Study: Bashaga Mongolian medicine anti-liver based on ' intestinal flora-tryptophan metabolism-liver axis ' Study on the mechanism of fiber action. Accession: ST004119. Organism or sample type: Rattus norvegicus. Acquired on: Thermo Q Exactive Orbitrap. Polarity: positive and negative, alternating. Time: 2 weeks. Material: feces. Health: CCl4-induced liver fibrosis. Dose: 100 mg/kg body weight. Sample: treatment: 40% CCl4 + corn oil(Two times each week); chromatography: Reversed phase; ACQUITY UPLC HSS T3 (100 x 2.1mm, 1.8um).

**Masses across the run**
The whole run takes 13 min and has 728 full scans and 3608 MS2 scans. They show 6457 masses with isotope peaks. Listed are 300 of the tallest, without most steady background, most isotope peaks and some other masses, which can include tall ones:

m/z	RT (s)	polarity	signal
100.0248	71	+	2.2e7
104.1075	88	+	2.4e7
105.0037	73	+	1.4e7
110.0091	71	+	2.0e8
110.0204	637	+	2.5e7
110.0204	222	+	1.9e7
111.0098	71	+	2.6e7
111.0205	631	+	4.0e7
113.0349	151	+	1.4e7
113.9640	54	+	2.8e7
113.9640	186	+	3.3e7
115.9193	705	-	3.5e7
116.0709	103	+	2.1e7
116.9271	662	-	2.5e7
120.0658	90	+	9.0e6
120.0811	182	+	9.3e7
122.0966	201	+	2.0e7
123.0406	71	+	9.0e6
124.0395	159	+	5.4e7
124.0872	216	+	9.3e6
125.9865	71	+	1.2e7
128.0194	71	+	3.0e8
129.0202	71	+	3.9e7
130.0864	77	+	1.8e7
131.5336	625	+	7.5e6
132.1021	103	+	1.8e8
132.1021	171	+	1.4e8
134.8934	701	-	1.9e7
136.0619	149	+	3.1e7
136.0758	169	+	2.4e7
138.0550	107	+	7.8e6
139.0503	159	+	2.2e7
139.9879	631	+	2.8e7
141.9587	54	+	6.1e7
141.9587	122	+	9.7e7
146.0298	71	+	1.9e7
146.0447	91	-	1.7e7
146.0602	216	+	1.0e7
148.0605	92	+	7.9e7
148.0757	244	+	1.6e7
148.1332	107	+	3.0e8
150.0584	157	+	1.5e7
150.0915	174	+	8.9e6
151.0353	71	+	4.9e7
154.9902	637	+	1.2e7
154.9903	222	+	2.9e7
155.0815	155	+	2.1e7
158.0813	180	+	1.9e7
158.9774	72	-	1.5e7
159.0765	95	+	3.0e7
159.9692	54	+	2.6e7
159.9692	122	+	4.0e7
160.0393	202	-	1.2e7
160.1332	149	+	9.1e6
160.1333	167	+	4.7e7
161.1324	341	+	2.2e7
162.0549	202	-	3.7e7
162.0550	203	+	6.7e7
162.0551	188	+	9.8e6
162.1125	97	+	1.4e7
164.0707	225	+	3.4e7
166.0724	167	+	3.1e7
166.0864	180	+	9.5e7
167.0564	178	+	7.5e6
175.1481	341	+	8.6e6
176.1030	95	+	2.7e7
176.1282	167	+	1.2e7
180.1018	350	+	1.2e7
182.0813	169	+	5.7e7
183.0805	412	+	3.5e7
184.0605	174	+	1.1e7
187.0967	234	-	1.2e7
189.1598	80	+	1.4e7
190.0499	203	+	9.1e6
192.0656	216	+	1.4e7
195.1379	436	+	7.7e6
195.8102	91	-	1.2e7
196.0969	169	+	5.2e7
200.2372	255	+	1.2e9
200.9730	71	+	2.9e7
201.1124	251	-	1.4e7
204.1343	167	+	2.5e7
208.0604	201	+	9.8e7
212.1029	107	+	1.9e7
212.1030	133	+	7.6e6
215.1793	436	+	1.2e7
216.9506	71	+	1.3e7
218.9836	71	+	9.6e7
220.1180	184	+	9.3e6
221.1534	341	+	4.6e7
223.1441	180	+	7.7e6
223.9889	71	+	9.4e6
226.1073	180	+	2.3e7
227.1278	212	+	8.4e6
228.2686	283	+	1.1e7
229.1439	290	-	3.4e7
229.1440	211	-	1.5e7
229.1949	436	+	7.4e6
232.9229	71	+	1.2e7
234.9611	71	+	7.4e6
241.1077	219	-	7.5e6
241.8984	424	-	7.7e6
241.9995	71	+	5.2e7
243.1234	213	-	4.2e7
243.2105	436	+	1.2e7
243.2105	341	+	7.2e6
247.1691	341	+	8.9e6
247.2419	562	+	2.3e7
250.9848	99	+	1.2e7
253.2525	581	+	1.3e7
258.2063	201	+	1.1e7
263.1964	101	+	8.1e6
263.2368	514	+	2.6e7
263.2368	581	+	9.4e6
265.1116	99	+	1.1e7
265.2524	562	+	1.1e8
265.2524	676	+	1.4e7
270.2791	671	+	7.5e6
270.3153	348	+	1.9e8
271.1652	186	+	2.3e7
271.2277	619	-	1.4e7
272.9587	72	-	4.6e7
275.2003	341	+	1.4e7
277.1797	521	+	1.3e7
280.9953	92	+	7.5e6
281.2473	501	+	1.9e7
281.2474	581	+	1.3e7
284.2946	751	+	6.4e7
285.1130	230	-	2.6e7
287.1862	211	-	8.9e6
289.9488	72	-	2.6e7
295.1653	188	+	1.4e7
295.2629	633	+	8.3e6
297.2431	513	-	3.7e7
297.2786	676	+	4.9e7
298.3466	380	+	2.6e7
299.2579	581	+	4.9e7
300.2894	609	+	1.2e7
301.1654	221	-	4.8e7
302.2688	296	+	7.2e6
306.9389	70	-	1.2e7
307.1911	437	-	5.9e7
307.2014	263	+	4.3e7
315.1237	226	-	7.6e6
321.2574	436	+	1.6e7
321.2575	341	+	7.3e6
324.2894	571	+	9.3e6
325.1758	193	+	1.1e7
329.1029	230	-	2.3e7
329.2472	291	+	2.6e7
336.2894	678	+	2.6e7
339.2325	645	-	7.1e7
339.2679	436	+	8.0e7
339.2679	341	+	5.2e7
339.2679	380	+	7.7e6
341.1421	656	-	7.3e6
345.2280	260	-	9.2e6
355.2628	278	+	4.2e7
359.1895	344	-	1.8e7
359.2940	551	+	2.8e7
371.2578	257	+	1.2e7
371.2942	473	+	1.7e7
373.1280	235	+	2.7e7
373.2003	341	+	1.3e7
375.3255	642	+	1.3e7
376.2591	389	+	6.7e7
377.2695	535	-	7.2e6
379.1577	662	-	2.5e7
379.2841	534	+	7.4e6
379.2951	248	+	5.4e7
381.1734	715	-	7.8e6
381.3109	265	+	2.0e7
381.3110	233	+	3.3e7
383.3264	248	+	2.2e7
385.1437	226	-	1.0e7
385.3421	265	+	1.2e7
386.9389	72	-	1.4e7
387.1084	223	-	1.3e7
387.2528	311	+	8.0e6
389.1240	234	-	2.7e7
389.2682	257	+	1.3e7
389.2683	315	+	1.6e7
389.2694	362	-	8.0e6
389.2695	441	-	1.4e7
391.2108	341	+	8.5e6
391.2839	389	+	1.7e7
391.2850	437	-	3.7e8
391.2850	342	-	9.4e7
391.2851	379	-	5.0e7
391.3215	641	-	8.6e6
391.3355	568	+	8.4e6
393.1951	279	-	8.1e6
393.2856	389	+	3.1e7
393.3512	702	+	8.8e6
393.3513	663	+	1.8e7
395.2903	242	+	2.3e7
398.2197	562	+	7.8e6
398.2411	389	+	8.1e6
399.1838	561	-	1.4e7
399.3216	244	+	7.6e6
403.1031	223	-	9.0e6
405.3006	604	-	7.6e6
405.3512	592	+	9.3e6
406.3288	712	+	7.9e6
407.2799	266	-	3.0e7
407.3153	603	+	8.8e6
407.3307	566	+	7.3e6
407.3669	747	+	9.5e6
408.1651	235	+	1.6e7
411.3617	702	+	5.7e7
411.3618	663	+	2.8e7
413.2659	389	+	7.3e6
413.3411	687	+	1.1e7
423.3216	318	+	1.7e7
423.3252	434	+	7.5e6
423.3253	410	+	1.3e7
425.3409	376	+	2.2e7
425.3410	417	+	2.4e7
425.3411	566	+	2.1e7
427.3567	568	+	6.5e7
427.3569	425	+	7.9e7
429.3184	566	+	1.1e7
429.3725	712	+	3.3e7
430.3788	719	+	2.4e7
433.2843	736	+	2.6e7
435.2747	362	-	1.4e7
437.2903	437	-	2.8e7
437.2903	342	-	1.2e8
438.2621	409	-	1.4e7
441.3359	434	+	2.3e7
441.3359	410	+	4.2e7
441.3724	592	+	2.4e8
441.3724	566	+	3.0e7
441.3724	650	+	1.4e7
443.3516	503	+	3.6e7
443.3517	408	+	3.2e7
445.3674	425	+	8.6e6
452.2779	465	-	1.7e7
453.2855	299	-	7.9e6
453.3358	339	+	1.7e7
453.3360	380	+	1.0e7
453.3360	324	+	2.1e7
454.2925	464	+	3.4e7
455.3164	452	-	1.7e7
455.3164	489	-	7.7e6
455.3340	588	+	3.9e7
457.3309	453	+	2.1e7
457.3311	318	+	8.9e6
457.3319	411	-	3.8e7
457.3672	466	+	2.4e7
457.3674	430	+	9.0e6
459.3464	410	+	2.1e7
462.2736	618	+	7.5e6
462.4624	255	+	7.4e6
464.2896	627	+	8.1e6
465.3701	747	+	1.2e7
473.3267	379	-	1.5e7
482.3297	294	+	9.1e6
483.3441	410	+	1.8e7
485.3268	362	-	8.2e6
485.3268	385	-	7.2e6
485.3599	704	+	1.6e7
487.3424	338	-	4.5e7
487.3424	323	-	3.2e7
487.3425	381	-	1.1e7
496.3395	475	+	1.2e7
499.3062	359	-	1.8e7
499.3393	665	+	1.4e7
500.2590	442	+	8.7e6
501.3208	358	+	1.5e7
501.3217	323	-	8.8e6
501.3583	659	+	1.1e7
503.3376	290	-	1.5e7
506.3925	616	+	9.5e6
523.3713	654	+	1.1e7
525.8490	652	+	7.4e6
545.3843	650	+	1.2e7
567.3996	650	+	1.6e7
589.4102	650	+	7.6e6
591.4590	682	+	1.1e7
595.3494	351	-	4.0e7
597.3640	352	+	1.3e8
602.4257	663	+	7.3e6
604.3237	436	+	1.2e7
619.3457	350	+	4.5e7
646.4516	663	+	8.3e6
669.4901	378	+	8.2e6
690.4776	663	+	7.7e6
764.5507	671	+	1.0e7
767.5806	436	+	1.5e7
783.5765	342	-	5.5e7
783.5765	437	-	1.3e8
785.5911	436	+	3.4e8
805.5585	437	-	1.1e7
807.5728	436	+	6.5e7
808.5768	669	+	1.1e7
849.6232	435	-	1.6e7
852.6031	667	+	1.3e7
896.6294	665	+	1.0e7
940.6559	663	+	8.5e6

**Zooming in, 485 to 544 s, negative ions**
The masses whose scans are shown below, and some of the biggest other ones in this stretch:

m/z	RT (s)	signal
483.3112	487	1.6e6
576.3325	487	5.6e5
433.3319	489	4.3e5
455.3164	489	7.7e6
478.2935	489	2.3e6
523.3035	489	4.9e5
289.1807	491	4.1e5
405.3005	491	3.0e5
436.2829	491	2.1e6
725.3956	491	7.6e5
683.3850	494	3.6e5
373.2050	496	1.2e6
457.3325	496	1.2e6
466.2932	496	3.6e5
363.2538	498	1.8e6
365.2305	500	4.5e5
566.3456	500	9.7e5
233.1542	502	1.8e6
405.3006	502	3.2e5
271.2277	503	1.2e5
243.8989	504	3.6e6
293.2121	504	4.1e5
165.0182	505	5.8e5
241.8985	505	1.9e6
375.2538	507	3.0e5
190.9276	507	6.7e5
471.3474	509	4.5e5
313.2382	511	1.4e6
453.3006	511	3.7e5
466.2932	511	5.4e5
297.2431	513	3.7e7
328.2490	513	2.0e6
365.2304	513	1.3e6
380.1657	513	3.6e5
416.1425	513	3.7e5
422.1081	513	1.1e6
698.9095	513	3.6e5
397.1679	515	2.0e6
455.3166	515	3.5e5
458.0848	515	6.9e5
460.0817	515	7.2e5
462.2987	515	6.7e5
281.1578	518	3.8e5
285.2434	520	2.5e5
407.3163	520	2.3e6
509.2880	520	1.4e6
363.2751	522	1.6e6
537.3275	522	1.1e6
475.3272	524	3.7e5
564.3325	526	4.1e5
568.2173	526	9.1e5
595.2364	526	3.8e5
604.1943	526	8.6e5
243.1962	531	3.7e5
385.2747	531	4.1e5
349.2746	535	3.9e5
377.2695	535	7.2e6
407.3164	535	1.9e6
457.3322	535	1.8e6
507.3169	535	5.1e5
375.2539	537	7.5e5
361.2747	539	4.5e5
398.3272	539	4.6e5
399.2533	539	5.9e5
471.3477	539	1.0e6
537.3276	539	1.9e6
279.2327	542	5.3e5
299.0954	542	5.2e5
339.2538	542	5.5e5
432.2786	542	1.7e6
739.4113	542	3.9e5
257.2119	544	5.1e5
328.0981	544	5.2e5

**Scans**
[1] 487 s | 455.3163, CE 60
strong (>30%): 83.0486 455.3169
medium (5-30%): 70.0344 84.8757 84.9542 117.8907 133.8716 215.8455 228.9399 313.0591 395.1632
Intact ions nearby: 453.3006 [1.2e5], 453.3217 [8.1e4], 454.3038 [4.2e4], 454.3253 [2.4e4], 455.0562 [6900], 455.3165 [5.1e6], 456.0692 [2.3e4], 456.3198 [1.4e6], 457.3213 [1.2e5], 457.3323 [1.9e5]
Tentative composition C29H43O4-. A better scan would help confirm this. Much of the strong signal is not assigned to this ion.

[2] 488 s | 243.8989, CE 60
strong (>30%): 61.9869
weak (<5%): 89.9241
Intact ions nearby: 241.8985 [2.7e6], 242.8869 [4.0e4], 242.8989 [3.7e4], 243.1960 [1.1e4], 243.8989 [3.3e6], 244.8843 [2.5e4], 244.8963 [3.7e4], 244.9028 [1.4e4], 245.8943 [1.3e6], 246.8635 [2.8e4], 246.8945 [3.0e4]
Reads as inorganic or metal-containing ion. A better scan would help confirm this. Confidence 0.78.

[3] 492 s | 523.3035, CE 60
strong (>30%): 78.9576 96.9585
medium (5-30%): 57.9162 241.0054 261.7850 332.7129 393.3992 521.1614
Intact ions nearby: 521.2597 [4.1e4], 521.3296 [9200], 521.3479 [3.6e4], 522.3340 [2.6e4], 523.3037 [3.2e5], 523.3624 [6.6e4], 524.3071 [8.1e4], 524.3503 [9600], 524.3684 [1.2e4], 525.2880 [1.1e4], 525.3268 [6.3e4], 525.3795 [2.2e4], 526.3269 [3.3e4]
Tentative composition C25H48O9P-. Much of the strong signal is not assigned to this ion.

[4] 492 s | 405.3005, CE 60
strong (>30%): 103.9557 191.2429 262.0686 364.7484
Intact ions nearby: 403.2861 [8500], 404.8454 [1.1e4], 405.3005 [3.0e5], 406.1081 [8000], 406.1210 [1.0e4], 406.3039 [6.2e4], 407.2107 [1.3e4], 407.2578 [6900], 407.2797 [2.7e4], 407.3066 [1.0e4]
Tentative composition C25H41O4-. Much of the strong signal is not assigned to this ion.

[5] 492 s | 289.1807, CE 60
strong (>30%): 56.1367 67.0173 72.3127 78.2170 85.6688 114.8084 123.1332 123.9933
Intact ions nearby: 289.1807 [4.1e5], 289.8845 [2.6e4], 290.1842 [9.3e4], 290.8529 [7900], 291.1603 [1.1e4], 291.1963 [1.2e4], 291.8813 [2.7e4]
Tentative composition C18H25O3-. Much of the strong signal is not assigned to this ion.

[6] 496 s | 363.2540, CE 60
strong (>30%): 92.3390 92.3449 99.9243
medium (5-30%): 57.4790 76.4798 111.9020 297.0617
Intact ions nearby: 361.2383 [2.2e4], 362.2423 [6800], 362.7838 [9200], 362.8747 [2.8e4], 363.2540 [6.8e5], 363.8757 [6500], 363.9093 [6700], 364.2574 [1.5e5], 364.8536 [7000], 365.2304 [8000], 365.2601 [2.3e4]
Tentative composition C22H35O4-. Much of the strong signal is not assigned to this ion.

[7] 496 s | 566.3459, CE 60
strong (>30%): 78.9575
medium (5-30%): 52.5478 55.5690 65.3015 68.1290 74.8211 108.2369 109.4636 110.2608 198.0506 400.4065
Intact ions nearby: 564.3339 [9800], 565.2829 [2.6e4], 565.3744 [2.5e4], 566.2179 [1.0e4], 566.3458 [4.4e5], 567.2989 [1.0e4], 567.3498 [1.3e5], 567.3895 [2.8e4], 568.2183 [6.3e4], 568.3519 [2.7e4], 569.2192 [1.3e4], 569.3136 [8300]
Tentative composition C27H53NO9P-. Much of the strong signal is not assigned to this ion.

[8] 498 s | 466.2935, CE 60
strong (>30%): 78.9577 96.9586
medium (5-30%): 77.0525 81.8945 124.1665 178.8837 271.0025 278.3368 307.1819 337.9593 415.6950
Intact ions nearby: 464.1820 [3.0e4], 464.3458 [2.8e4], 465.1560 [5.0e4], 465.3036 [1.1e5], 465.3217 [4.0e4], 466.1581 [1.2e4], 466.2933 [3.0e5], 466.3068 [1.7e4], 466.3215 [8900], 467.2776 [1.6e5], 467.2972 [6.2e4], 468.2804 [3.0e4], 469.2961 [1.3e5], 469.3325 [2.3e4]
Tentative composition C22H45NO7P-.

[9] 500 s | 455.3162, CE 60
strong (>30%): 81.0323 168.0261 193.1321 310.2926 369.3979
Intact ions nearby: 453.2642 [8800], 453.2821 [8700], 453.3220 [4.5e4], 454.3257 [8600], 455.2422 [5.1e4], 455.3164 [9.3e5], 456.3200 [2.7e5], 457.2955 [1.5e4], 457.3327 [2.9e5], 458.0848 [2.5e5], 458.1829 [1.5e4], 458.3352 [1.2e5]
Tentative composition C29H43O4-. A better scan would help confirm this. Much of the strong signal is not assigned to this ion.

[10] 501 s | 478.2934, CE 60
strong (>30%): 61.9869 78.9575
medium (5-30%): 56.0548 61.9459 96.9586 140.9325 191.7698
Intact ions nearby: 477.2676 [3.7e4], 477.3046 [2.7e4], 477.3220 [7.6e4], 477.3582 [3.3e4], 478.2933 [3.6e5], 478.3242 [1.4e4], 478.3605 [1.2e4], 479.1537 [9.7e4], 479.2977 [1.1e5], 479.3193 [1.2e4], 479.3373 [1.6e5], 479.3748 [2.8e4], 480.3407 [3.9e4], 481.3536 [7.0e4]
Tentative composition C23H45NO7P-. A better scan would help confirm this. Much of the strong signal is not assigned to this ion.

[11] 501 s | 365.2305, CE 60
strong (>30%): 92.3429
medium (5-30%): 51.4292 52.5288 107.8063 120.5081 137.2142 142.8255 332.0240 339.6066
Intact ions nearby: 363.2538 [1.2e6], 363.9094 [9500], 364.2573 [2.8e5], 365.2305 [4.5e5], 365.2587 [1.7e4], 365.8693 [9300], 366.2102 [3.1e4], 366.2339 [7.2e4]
Tentative composition C19H34NaO5-. Another ion of the same compound would help confirm this. Much of the strong signal is not assigned to this ion.

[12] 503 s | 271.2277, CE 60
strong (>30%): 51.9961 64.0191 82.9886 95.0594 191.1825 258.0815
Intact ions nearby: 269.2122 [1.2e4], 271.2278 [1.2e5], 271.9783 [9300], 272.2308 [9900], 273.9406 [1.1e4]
Tentative composition C16H31O3-. Much of the strong signal is not assigned to this ion.

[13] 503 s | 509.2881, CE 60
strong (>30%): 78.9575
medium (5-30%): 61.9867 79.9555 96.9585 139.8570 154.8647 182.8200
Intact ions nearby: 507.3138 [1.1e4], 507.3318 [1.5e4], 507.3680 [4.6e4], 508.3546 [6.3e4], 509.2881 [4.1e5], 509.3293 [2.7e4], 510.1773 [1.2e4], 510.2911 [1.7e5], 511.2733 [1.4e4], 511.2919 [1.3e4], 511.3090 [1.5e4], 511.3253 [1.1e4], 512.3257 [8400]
Tentative composition C24H46O9P-. A better scan would help confirm this. Much of the strong signal is not assigned to this ion.

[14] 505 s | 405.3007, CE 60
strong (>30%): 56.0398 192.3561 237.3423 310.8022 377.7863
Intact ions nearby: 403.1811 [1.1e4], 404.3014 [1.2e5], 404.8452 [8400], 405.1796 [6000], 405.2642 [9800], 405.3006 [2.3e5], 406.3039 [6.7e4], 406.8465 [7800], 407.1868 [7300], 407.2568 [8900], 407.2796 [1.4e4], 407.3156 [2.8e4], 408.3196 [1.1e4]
Tentative composition C25H41O4-. Much of the strong signal is not assigned to this ion.

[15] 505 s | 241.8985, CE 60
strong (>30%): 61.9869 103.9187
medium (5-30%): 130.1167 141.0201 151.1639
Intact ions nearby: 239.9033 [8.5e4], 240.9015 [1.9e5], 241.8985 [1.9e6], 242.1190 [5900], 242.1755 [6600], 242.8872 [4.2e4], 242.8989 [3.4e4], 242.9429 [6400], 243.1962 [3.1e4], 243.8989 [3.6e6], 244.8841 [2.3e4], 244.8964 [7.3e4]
Reads as inorganic or metal-containing ion. A better scan would help confirm this. Confidence 0.77.

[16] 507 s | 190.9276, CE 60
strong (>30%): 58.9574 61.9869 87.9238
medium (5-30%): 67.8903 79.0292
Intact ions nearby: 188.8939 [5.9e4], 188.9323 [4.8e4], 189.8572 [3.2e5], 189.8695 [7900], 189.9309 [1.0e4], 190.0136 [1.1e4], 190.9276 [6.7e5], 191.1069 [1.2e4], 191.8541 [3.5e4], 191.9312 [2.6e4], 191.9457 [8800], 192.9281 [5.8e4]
Reads as inorganic or metal-containing ion. Confidence 0.80.

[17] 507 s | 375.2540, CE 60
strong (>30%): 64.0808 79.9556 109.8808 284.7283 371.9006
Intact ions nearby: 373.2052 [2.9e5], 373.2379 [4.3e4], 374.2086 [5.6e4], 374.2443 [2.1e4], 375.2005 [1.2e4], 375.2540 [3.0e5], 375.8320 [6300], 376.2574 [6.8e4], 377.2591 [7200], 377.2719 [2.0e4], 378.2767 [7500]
Tentative composition C23H35O4-. Much of the strong signal is not assigned to this ion.

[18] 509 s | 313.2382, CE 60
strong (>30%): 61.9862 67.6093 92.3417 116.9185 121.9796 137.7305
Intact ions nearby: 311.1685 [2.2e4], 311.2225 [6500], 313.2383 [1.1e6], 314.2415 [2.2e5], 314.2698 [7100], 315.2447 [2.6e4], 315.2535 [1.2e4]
Composition C18H33O4-; not identified further. Much of the strong signal is not assigned to this ion.

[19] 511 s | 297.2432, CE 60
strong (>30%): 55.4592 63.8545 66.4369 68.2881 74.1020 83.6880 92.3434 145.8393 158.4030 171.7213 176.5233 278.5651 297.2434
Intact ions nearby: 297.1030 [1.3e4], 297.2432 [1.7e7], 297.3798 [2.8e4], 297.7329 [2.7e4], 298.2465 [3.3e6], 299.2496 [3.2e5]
Composition C18H33O3-; not identified further. A better scan would help confirm this. Much of the strong signal is not assigned to this ion.

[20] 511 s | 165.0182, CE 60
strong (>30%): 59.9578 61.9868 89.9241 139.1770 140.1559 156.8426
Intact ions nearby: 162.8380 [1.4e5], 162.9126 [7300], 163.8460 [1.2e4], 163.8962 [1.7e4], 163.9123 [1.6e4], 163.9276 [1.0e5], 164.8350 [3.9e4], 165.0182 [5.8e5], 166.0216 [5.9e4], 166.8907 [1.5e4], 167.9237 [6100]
Reads as inorganic or metal-containing ion. Confidence 0.65.

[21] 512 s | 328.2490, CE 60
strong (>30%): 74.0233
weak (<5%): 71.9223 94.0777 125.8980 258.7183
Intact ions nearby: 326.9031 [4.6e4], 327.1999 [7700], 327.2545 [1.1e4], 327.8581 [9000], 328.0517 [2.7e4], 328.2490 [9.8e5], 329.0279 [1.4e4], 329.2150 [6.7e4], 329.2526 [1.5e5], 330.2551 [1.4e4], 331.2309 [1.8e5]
Likely formula C18H35NO4 ([M-H]-, ion C18H34NO4-).

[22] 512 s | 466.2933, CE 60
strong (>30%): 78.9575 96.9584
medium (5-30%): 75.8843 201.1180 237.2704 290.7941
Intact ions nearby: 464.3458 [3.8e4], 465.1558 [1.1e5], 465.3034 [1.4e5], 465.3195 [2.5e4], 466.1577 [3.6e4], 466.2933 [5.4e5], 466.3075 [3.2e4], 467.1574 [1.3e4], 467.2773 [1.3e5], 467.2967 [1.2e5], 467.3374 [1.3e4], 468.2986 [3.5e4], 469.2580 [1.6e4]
Tentative composition C22H45NO7P-. Much of the strong signal is not assigned to this ion.

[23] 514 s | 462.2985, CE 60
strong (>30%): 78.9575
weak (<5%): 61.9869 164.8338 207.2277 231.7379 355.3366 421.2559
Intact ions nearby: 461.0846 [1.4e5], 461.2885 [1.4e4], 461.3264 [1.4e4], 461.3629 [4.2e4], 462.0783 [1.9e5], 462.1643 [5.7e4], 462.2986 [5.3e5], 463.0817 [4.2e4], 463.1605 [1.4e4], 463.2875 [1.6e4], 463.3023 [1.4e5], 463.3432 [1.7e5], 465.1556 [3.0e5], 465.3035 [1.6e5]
Tentative composition C23H45NO6P-. A better scan would help confirm this. Much of the strong signal is not assigned to this ion.

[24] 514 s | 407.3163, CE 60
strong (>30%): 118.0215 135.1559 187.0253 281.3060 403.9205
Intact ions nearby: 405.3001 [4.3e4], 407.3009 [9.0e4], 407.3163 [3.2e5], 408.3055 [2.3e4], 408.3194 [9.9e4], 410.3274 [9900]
Tentative composition C25H43O4-. A better scan would help confirm this. Much of the strong signal is not assigned to this ion.

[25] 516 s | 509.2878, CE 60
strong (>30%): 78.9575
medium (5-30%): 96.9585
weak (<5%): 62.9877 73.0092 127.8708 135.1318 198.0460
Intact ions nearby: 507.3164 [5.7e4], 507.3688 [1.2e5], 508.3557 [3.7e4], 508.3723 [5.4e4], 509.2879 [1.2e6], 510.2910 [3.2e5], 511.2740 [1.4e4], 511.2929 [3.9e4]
Tentative composition C24H46O9P-. Much of the strong signal is not assigned to this ion.

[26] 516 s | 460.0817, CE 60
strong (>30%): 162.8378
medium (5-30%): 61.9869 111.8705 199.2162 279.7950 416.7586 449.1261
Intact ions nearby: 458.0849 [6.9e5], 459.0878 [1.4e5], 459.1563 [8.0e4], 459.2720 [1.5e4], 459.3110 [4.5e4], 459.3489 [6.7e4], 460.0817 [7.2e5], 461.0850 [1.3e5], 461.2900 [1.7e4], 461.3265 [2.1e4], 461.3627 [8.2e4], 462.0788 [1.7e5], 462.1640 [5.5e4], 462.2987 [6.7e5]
Reads as inorganic or metal-containing ion. Confidence 0.65.

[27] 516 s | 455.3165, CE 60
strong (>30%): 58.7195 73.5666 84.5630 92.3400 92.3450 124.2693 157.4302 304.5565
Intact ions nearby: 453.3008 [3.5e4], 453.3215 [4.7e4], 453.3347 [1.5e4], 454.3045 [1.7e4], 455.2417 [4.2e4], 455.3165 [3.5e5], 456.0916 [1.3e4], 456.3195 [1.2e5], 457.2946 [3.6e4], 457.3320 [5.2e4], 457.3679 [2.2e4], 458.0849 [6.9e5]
Tentative composition C29H43O4-. Another ion of the same compound would help confirm this. Much of the strong signal is not assigned to this ion.

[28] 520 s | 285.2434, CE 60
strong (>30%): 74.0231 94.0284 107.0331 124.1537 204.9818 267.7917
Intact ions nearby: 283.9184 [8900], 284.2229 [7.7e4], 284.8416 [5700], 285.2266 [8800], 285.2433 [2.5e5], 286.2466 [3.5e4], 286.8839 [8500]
Tentative composition C17H33O3-. Much of the strong signal is not assigned to this ion.

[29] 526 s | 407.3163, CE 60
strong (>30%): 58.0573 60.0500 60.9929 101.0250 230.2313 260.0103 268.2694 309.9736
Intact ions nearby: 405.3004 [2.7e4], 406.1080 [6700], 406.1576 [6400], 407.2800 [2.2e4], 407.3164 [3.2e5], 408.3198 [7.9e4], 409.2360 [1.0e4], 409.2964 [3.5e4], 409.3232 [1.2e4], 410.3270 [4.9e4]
Tentative composition C25H43O4-. A better scan would help confirm this. Much of the strong signal is not assigned to this ion.

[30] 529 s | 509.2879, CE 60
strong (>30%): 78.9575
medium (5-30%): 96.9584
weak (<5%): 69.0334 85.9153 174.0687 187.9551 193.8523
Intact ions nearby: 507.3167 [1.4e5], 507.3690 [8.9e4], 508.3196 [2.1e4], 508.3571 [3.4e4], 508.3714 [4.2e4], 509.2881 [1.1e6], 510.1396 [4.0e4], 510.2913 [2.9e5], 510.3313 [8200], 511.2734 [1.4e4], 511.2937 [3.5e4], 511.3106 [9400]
Tentative composition C24H46O9P-. A better scan would help confirm this. Much of the strong signal is not assigned to this ion.

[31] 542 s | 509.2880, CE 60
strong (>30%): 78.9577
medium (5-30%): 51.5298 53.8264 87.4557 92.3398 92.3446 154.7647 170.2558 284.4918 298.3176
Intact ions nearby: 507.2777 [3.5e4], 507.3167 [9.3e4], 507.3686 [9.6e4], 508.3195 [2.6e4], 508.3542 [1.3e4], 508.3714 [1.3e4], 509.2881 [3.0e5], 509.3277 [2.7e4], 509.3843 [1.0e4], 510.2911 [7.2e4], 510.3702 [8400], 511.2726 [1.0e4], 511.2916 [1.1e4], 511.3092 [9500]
Tentative composition C24H46O9P-. A better scan would help confirm this. Much of the strong signal is not assigned to this ion.

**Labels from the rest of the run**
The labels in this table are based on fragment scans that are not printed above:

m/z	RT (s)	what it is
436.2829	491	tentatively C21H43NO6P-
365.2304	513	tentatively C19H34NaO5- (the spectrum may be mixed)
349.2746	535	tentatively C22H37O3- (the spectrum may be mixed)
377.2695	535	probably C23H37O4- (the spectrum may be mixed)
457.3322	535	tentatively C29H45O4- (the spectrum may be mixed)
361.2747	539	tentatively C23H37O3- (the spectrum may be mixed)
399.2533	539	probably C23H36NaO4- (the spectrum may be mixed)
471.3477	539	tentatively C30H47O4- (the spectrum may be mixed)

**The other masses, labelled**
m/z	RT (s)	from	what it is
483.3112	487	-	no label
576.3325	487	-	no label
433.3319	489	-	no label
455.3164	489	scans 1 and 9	tentatively C29H43O4- (the spectrum may be mixed)
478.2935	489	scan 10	tentatively C23H45NO7P- (the spectrum may be mixed)
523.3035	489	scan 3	tentatively C25H48O9P- (the spectrum may be mixed)
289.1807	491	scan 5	tentatively C18H25O3- (the spectrum may be mixed)
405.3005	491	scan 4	tentatively C25H41O4- (the spectrum may be mixed)
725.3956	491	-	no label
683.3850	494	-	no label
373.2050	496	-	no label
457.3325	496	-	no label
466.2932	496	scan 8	tentatively C22H45NO7P-
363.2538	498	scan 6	tentatively C22H35O4- (the spectrum may be mixed)
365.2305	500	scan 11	tentatively C19H34NaO5- (the spectrum may be mixed)
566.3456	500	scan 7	tentatively C27H53NO9P- (the spectrum may be mixed)
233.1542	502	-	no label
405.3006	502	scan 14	tentatively C25H41O4- (the spectrum may be mixed)
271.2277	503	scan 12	tentatively C16H31O3- (the spectrum may be mixed)
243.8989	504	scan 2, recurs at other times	probably an inorganic or metal-containing ion (perhaps background, or a peak's tail)
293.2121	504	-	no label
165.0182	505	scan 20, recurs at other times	probably an inorganic or metal-containing ion (perhaps background, or a peak's tail)
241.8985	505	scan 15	probably an inorganic or metal-containing ion
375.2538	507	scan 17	tentatively C23H35O4- (the spectrum may be mixed)
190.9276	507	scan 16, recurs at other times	probably an inorganic or metal-containing ion (perhaps background, or a peak's tail)
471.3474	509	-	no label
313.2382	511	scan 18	probably C18H33O4- (the spectrum may be mixed)
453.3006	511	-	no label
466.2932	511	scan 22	tentatively C22H45NO7P- (the spectrum may be mixed)
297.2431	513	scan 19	probably C18H33O3- (the spectrum may be mixed)
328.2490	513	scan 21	probably C18H35NO4 [M-H]-
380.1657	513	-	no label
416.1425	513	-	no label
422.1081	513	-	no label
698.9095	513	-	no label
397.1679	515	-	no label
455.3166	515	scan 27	tentatively C29H43O4- (the spectrum may be mixed)
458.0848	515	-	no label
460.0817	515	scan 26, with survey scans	probably an isotope peak of 458.0848
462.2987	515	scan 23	tentatively C23H45NO6P- (the spectrum may be mixed)
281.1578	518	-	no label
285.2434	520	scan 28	tentatively C17H33O3- (the spectrum may be mixed)
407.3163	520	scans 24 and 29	tentatively C25H43O4- (the spectrum may be mixed)
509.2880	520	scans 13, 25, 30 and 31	tentatively C24H46O9P- (the spectrum may be mixed)
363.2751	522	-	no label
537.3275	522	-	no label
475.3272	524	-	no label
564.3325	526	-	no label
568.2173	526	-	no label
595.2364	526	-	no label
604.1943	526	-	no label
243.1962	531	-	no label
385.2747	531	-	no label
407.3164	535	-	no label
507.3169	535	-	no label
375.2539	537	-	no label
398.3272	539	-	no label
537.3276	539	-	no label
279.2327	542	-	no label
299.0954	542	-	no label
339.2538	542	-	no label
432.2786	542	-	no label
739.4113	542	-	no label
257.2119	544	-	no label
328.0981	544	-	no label